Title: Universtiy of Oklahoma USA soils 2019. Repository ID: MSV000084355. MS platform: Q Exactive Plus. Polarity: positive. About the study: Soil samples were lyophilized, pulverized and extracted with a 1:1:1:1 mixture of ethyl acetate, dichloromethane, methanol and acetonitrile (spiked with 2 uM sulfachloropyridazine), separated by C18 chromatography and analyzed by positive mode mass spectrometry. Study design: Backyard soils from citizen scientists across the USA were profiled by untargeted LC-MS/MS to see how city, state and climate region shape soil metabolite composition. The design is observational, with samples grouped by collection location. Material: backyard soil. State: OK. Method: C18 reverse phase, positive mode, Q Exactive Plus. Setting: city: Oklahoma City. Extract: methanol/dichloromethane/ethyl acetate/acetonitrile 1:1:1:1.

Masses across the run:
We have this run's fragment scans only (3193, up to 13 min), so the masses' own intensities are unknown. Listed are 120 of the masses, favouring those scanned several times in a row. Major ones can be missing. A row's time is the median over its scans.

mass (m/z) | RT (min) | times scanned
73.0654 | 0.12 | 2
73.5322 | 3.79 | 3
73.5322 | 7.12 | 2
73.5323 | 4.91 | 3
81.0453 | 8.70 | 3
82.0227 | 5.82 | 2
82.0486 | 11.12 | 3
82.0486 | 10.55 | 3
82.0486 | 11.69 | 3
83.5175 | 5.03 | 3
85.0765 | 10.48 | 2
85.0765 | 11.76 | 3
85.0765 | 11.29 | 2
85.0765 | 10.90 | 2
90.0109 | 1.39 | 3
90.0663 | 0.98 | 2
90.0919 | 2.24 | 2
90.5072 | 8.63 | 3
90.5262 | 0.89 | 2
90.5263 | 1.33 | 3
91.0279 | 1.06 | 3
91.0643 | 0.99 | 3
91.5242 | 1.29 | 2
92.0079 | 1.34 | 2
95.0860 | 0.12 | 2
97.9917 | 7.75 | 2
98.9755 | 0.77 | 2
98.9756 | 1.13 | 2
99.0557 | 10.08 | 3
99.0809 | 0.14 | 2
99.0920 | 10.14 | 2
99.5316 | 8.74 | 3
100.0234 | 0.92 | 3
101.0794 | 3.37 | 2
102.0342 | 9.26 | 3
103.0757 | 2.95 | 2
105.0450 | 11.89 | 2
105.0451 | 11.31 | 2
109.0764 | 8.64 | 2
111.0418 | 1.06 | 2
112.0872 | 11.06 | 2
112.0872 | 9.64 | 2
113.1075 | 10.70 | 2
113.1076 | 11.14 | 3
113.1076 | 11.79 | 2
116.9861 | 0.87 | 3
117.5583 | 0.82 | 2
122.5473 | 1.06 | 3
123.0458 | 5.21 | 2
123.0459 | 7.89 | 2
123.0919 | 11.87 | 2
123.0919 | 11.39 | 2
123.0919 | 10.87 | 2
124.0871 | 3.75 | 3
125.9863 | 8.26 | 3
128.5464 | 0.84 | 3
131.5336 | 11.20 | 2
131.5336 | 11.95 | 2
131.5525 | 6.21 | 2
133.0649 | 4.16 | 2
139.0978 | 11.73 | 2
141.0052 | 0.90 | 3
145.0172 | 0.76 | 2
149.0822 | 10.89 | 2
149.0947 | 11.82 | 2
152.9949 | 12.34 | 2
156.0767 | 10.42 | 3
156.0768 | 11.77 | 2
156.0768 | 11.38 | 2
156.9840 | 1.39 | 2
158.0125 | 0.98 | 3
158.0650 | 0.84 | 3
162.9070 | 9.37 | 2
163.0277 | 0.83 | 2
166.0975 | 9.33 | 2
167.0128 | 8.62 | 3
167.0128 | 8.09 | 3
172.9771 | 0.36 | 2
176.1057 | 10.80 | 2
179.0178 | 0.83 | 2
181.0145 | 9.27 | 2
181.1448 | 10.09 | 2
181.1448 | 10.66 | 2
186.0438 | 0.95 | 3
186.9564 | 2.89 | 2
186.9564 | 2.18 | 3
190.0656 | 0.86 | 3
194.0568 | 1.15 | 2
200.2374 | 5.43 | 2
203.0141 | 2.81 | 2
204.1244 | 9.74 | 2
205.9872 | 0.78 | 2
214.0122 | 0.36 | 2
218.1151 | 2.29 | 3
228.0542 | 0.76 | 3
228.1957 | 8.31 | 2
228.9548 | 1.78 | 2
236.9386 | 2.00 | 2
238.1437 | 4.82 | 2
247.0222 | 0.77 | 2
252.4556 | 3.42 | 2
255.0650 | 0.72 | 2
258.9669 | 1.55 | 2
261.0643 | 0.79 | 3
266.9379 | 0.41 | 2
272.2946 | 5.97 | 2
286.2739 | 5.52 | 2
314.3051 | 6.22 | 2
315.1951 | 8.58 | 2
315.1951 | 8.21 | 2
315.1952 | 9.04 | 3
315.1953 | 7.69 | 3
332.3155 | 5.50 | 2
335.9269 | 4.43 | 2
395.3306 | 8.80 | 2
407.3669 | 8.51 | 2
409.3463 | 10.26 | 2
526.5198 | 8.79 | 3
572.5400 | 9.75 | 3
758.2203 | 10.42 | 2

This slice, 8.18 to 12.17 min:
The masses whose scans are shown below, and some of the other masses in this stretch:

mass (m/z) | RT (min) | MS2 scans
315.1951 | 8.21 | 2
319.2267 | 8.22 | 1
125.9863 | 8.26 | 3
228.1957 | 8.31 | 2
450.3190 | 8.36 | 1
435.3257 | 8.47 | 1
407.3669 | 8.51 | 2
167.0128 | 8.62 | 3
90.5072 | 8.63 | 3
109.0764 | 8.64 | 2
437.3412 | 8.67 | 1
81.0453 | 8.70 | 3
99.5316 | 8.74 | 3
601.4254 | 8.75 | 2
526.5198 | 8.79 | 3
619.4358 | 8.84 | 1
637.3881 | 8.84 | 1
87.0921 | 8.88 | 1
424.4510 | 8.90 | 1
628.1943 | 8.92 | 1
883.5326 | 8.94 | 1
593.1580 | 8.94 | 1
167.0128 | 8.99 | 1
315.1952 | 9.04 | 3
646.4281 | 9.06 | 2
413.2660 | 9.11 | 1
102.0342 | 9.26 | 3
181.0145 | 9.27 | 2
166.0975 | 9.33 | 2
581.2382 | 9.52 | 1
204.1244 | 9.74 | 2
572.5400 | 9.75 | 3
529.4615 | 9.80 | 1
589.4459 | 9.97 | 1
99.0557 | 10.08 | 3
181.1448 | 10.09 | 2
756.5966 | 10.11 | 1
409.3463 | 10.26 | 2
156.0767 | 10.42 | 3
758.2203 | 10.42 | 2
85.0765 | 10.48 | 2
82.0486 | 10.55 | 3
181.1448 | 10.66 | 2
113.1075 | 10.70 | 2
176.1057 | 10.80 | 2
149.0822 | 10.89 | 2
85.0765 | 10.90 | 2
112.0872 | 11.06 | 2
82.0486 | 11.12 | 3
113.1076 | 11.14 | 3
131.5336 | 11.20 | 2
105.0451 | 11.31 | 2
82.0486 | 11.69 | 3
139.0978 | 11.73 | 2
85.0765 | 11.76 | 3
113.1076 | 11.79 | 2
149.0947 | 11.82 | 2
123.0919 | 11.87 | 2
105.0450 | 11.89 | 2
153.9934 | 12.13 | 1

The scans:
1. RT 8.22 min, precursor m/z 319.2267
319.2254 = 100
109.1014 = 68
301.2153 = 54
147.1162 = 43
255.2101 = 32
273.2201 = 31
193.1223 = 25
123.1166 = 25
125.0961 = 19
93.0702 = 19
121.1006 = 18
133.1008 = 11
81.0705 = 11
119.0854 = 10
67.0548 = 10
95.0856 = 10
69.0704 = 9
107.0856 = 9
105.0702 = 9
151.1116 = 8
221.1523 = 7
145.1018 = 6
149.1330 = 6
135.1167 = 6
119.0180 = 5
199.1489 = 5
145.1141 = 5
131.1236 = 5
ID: The ion is C20H31O3+.
Annotated peaks: 67.0548 C5H7+; 69.0704 C5H9+; 81.0705 C6H9+; 93.0702 C7H9+; 95.0856 C7H11+; 105.0702 C8H9+; 107.0856 C8H11+; 109.1014 C8H13+; 119.0854 C9H11+; 121.1006 C9H13+; 123.1166 C9H15+; 125.0961 C8H13O+; 133.1008 C10H13+; 135.1167 C10H15+; 145.1018 C11H13+; 147.1162 C11H15+; 149.1330 C11H17+; 151.1116 C10H15O+; 193.1223 C12H17O2+; 199.1489 C15H19+; 255.2101 C19H27+ loss of CH2O2 + H2O; 319.2254 C20H31O3+ precursor

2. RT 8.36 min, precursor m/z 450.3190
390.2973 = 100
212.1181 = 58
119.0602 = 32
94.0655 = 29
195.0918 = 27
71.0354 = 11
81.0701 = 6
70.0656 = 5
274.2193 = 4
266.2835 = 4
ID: Losses from the precursor: C2H4O2 to 390.2973. Low-mass fragments fit 119.0602 C7H7N2+, 94.0655 C6H8N+, 81.0701 C6H9+, 70.0656 C4H8N+.

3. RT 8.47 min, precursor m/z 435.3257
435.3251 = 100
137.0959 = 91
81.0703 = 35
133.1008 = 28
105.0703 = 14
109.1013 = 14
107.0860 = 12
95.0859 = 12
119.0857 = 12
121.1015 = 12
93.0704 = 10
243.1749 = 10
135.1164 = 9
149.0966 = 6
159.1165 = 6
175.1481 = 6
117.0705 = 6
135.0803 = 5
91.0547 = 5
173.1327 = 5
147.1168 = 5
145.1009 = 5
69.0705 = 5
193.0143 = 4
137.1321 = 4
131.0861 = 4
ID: Ion formula probably C30H43O2+.
Annotated peaks: 69.0705 C5H9+; 81.0703 C6H9+; 91.0547 C7H7+; 93.0704 C7H9+; 95.0859 C7H11+; 105.0703 C8H9+; 107.0860 C8H11+; 109.1013 C8H13+; 117.0705 C9H9+; 119.0857 C9H11+; 121.1015 C9H13+; 131.0861 C10H11+; 133.1008 C10H13+; 135.0803 C9H11O+; 135.1164 C10H15+; 137.0959 C9H13O+; 137.1321 C10H17+; 145.1009 C11H13+; 147.1168 C11H15+; 149.0966 C10H13O+; 159.1165 C12H15+; 173.1327 C13H17+; 175.1481 C13H19+; 243.1749 C17H23O+; 435.3251 C30H43O2+ precursor

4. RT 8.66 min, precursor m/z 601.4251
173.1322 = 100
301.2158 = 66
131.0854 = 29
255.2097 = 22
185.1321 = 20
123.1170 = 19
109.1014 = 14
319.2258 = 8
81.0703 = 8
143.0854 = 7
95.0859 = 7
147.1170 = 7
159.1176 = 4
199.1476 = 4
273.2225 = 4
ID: The ion is C40H57O4+.
Annotated peaks: 81.0703 C6H9+; 95.0859 C7H11+; 109.1014 C8H13+; 123.1170 C9H15+; 131.0854 C10H11+; 143.0854 C11H11+; 147.1170 C11H15+; 159.1176 C12H15+; 173.1322 C13H17+; 185.1321 C14H17+; 199.1476 C15H19+; 273.2225 C19H29O+; 301.2158 C20H29O2+

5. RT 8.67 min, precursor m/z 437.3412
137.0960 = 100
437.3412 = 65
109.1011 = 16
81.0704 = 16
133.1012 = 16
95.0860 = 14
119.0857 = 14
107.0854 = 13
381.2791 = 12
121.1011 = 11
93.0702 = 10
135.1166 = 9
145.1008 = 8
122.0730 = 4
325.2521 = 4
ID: The ion is C30H45O2+.
Annotated peaks: 81.0704 C6H9+; 93.0702 C7H9+; 95.0860 C7H11+; 107.0854 C8H11+; 109.1011 C8H13+; 119.0857 C9H11+; 121.1011 C9H13+; 133.1012 C10H13+; 135.1166 C10H15+; 137.0960 C9H13O+; 145.1008 C11H13+; 325.2521 C23H33O+; 381.2791 C26H37O2+ loss of C4H8; 437.3412 C30H45O2+ precursor

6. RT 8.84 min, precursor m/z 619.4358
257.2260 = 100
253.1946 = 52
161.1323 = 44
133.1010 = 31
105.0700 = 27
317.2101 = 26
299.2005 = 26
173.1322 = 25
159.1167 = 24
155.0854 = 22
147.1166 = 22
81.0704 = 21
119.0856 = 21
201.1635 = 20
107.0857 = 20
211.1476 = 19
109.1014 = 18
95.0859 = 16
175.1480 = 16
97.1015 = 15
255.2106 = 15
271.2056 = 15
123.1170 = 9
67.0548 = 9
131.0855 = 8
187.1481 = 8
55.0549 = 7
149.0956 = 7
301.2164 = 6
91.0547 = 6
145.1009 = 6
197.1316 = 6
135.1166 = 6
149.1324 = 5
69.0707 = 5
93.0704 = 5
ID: Ion formula probably C40H59O5+.
Annotated peaks: 55.0549 C4H7+; 67.0548 C5H7+; 69.0707 C5H9+; 81.0704 C6H9+; 91.0547 C7H7+; 93.0704 C7H9+; 95.0859 C7H11+; 97.1015 C7H13+; 105.0700 C8H9+; 107.0857 C8H11+; 109.1014 C8H13+; 119.0856 C9H11+; 123.1170 C9H15+; 131.0855 C10H11+; 133.1010 C10H13+; 135.1166 C10H15+; 145.1009 C11H13+; 147.1166 C11H15+; 149.0956 C10H13O+; 149.1324 C11H17+; 155.0854 C12H11+; 159.1167 C12H15+; 161.1323 C12H17+; 173.1322 C13H17+; 175.1480 C13H19+; 187.1481 C14H19+; 201.1635 C15H21+; 211.1476 C16H19+; 253.1946 C19H25+; 255.2106 C19H27+; 257.2260 C19H29+; 271.2056 C19H27O+; 299.2005 C20H27O2+; 301.2164 C20H29O2+

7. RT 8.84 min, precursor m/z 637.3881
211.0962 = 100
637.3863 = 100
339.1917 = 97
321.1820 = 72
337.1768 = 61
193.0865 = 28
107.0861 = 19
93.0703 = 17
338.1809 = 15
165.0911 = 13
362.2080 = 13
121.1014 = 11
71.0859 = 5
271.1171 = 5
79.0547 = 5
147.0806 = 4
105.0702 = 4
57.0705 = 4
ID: Low-mass fragments fit 121.1014 C9H13+, 107.0861 C8H11+, 93.0703 C7H9+, 71.0859 C5H11+.

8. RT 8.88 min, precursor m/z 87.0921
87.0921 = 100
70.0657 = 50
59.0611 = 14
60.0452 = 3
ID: Tentatively Piperazine, C1CNCCN1 (C4H10N2, [M+H]+).
Annotated peaks: 59.0611 C2H7N2+ loss of C2H4; 70.0657 C4H8N+ loss of NH3; 87.0921 C4H11N2+ precursor
Chance of each structure for C4H10N2 [M+H]+: Piperazine, C1CNCCN1: 0.69; pyrrolidin-3-amine, NC1CCNC1: 0.04; something else: 0.27

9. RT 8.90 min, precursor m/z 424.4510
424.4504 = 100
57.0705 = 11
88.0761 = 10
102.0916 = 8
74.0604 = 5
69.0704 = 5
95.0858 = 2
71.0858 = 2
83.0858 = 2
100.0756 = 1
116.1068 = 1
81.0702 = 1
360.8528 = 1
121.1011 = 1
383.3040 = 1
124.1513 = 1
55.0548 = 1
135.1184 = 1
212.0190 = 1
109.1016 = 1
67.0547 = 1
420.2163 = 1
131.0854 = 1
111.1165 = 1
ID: Ion C28H58NO+, likely [M+H]+ of C28H57NO; structure open.
Annotated peaks: 55.0548 C4H7+; 57.0705 C4H9+; 67.0547 C5H7+; 69.0704 C5H9+; 71.0858 C5H11+; 74.0604 C3H8NO+; 81.0702 C6H9+; 83.0858 C6H11+; 88.0761 C4H10NO+; 95.0858 C7H11+; 100.0756 C5H10NO+; 102.0916 C5H12NO+; 109.1016 C8H13+; 111.1165 C8H15+; 116.1068 C6H14NO+; 121.1011 C9H13+; 424.4504 C28H58NO+ precursor
Chance of each structure for C28H57NO [M+H]+: octacosanamide, CCCCCCCCCCCCCCCCCCCCCCCCCCCC(N)=O: 0.41; something else: 0.59

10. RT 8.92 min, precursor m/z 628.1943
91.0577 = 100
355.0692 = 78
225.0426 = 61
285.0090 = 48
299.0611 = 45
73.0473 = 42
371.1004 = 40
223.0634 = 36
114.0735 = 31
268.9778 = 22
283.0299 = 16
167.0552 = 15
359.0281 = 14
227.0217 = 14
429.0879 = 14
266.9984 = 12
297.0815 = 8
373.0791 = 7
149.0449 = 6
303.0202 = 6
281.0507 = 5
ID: Likely siloxane background ion.

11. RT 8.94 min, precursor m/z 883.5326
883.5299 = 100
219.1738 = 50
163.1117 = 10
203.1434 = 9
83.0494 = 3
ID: Ion formula probably C52H76NaO10+. This ion alone may not settle the call.
Annotated peaks: 83.0494 C5H7O+; 163.1117 C11H15O+; 203.1434 C14H19O+; 219.1738 C15H23O+; 883.5299 C52H76NaO10+ precursor

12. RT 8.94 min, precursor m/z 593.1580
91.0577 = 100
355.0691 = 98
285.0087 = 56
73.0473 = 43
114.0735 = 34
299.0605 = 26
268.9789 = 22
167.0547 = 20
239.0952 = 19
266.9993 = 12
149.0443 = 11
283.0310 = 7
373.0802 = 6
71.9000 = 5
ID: Likely siloxane background ion.

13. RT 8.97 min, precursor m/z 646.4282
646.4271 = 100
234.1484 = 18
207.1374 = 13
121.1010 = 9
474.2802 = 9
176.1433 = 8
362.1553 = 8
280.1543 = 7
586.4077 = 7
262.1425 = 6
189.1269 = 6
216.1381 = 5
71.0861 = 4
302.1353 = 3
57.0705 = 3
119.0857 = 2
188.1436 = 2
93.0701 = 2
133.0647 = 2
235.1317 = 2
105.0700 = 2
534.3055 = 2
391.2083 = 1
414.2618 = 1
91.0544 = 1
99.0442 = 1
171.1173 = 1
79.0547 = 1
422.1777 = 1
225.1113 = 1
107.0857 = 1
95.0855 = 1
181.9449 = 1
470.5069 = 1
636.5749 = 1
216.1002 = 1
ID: Ion formula probably C35H61NNaO8+. This scan alone may not settle the call.
Annotated peaks: 57.0705 C4H9+; 71.0861 C5H11+; 79.0547 C6H7+; 91.0544 C7H7+; 93.0701 C7H9+; 95.0855 C7H11+; 99.0442 C5H7O2+; 105.0700 C8H9+; 107.0857 C8H11+; 119.0857 C9H11+; 121.1010 C9H13+; 133.0647 C9H9O+; 171.1173 C13H15+; 176.1433 C12H18N+; 188.1436 C13H18N+; 189.1269 C13H17O+; 207.1374 C13H19O2+; 216.1002 C11H15NNaO2+; 216.1381 C14H18NO+; 234.1484 C14H20NO2+; 235.1317 C12H20NaO3+; 262.1425 C13H21NNaO3+; 280.1543 C15H22NO4+; 391.2083 C20H32NaO6+; 414.2618 C23H37NNaO4+; 422.1777 C19H29NNaO8+; 534.3055 C27H45NNaO8+; 586.4077 C33H57NNaO6+ loss of C2H4O2; 646.4271 C35H61NNaO8+ precursor

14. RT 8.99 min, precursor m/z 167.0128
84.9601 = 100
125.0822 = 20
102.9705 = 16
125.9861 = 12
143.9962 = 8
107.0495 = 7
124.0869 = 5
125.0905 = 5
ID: Likely inorganic or metal-containing ion.

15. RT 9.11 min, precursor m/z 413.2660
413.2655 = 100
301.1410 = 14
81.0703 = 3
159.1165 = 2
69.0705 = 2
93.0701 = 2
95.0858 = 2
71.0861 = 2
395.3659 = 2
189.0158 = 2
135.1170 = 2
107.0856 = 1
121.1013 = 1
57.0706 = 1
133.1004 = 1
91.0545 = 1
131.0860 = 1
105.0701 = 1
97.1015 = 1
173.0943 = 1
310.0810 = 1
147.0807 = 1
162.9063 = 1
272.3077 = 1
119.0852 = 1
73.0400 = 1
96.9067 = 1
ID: Ion C24H38NaO4+, likely [M+Na]+ of C24H38O4; structure open.
Annotated peaks: 57.0706 C4H9+; 69.0705 C5H9+; 71.0861 C5H11+; 81.0703 C6H9+; 91.0545 C7H7+; 93.0701 C7H9+; 95.0858 C7H11+; 97.1015 C7H13+; 105.0701 C8H9+; 107.0856 C8H11+; 119.0852 C9H11+; 121.1013 C9H13+; 131.0860 C10H11+; 135.1170 C10H15+; 147.0807 C10H11O+; 159.1165 C12H15+; 173.0943 C10H14NaO+; 189.0158 C8H6NaO4+; 301.1410 C16H22NaO4+; 413.2655 C24H38NaO4+ precursor
Chance of each structure for C24H38O4 [M+Na]+: dioctyl benzene-1,4-dicarboxylate, CCCCCCCCOC(=O)c1ccc(C(=O)OCCCCCCCC)cc1: 0.18; Bis(2-ethylhexyl) terephthalate, CCCCC(CC)COC(=O)c1ccc(C(=O)OCC(CC)CCCC)cc1: 0.15; bis(2-ethylhexyl) benzene-1,3-dicarboxylate, CCCCC(CC)COC(=O)c1cccc(C(=O)OCC(CC)CCCC)c1: 0.06; bis(2-methylheptyl) benzene-1,4-dicarboxylate, CCCCCC(C)COC(=O)c1ccc(C(=O)OCC(C)CCCCC)cc1: 0.04; dioctyl benzene-1,3-dicarboxylate, CCCCCCCCOC(=O)c1cccc(C(=O)OCCCCCCCC)c1: 0.04; something else: 0.53

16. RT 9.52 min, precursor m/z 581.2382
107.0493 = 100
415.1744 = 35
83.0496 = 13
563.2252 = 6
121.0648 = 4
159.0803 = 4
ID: Ion C32H37O10+, likely [M+H]+ of C32H36O10; structure open.
Annotated peaks: 83.0496 C5H7O+; 107.0493 C7H7O+; 121.0648 C8H9O+; 159.0803 C11H11O+; 415.1744 C23H27O7+
Chance of each structure for C32H36O10 [M+H]+: O=C(CCc1ccc(O)cc1)OCC(CO)(COC(=O)CCc1ccc(O)cc1)COC(=O)CCc1ccc(O)cc1 (in silico): 0.21; something else: 0.79

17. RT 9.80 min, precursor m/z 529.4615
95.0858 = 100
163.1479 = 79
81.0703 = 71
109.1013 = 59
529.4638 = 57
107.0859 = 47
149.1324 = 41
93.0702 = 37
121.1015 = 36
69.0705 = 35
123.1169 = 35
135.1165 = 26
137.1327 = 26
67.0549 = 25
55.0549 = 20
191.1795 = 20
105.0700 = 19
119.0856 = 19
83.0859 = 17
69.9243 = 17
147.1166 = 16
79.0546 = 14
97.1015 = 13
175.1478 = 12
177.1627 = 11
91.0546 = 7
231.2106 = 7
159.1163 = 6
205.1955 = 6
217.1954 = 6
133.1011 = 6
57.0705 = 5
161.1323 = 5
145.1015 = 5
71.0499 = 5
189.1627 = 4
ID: The ion is C35H61O3+.
Annotated peaks: 55.0549 C4H7+; 57.0705 C4H9+; 67.0549 C5H7+; 69.0705 C5H9+; 71.0499 C4H7O+; 79.0546 C6H7+; 81.0703 C6H9+; 83.0859 C6H11+; 91.0546 C7H7+; 93.0702 C7H9+; 95.0858 C7H11+; 97.1015 C7H13+; 105.0700 C8H9+; 107.0859 C8H11+; 109.1013 C8H13+; 119.0856 C9H11+; 121.1015 C9H13+; 123.1169 C9H15+; 133.1011 C10H13+; 135.1165 C10H15+; 137.1327 C10H17+; 145.1015 C11H13+; 147.1166 C11H15+; 149.1324 C11H17+; 159.1163 C12H15+; 161.1323 C12H17+; 163.1479 C12H19+; 175.1478 C13H19+; 191.1795 C14H23+; 205.1955 C15H25+; 217.1954 C16H25+; 231.2106 C17H27+; 529.4638 C35H61O3+ precursor

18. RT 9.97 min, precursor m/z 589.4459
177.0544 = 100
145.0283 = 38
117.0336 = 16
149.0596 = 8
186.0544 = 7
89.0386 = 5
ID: The ion is C36H61O6+.
Annotated peaks: 89.0386 C7H5+; 117.0336 C8H5O+; 145.0283 C9H5O2+; 149.0596 C9H9O2+; 177.0544 C10H9O3+

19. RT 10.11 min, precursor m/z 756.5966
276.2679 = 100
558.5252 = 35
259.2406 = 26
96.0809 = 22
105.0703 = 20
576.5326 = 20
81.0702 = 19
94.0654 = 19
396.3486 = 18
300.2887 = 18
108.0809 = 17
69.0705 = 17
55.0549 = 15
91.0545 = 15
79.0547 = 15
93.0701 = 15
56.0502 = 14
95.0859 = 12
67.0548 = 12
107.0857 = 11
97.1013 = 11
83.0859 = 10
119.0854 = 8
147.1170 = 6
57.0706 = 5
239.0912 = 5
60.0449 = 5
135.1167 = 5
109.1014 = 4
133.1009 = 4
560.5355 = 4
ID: Ion C43H82NO9+, likely [M+H]+ of C43H81NO9; structure open.
Annotated peaks: 55.0549 C4H7+; 56.0502 C3H6N+; 57.0706 C4H9+; 60.0449 C2H6NO+; 67.0548 C5H7+; 69.0705 C5H9+; 79.0547 C6H7+; 81.0702 C6H9+; 83.0859 C6H11+; 91.0545 C7H7+; 93.0701 C7H9+; 94.0654 C6H8N+; 95.0859 C7H11+; 96.0809 C6H10N+; 97.1013 C7H13+; 105.0703 C8H9+; 107.0857 C8H11+; 108.0809 C7H10N+; 109.1014 C8H13+; 119.0854 C9H11+; 133.1009 C10H13+; 135.1167 C10H15+; 147.1170 C11H15+; 239.0912 C12H15O5+; 276.2679 C19H34N+; 396.3486 C24H46NO3+; 558.5252 C37H68NO2+

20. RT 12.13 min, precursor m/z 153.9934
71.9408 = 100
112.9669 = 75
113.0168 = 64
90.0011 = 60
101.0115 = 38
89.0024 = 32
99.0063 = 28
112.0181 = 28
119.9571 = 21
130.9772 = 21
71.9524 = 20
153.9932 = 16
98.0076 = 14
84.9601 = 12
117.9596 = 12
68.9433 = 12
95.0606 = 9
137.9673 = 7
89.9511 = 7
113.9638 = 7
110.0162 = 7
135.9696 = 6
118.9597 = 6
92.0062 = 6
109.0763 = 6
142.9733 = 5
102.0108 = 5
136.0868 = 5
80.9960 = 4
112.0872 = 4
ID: Likely inorganic or metal-containing ion. This scan alone may not settle the call.

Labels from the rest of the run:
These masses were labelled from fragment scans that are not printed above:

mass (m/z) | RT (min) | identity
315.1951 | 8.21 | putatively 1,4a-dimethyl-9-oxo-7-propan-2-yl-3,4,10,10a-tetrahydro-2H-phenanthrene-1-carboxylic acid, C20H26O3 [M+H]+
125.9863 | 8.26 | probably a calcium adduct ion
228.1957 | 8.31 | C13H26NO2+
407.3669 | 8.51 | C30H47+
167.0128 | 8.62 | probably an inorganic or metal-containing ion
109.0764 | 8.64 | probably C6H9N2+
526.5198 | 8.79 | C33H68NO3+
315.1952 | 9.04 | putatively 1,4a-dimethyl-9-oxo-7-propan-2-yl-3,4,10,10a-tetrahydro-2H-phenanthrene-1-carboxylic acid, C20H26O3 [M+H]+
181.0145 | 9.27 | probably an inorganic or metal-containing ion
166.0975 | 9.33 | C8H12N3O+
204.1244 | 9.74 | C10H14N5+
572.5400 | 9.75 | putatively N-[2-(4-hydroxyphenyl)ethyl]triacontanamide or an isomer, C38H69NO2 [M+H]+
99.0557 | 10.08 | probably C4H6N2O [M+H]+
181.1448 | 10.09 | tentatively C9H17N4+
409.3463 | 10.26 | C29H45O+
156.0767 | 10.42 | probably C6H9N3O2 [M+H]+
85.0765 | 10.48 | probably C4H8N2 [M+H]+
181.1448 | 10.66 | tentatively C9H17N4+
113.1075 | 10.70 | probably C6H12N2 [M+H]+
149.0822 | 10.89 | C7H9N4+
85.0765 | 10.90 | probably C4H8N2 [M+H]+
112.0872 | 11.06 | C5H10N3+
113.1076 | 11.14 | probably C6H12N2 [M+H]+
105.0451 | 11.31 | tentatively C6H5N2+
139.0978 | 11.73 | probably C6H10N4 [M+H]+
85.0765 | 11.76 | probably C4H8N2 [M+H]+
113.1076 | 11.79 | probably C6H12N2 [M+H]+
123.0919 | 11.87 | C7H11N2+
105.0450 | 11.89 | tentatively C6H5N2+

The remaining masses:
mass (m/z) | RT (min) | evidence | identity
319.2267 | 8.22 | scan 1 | C20H31O3+
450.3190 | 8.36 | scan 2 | no label
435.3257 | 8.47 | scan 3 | tentatively C30H43O2+
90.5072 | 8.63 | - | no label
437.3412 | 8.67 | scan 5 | C30H45O2+
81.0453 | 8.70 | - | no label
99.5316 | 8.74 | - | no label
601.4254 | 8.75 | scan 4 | C40H57O4+
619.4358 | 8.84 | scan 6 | tentatively C40H59O5+
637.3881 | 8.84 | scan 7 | no label
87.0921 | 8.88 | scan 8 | tentatively Piperazine, C4H10N2 [M+H]+
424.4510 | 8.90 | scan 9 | probably C28H57NO [M+H]+
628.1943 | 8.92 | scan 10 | probably a siloxane background ion
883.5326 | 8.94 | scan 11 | tentatively C52H76NaO10+
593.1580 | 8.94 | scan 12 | probably a siloxane background ion
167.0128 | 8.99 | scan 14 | probably an inorganic or metal-containing ion
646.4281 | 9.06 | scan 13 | tentatively C35H61NNaO8+
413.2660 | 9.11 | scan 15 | probably C24H38O4 [M+Na]+
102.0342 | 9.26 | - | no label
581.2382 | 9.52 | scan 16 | probably C32H36O10 [M+H]+
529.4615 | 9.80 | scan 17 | C35H61O3+
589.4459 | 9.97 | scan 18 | C36H61O6+
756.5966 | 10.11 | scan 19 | probably C43H81NO9 [M+H]+
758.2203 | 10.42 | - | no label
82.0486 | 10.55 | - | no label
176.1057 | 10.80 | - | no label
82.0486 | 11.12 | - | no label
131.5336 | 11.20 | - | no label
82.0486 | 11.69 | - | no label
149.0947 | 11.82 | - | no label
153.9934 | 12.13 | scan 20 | probably an inorganic or metal-containing ion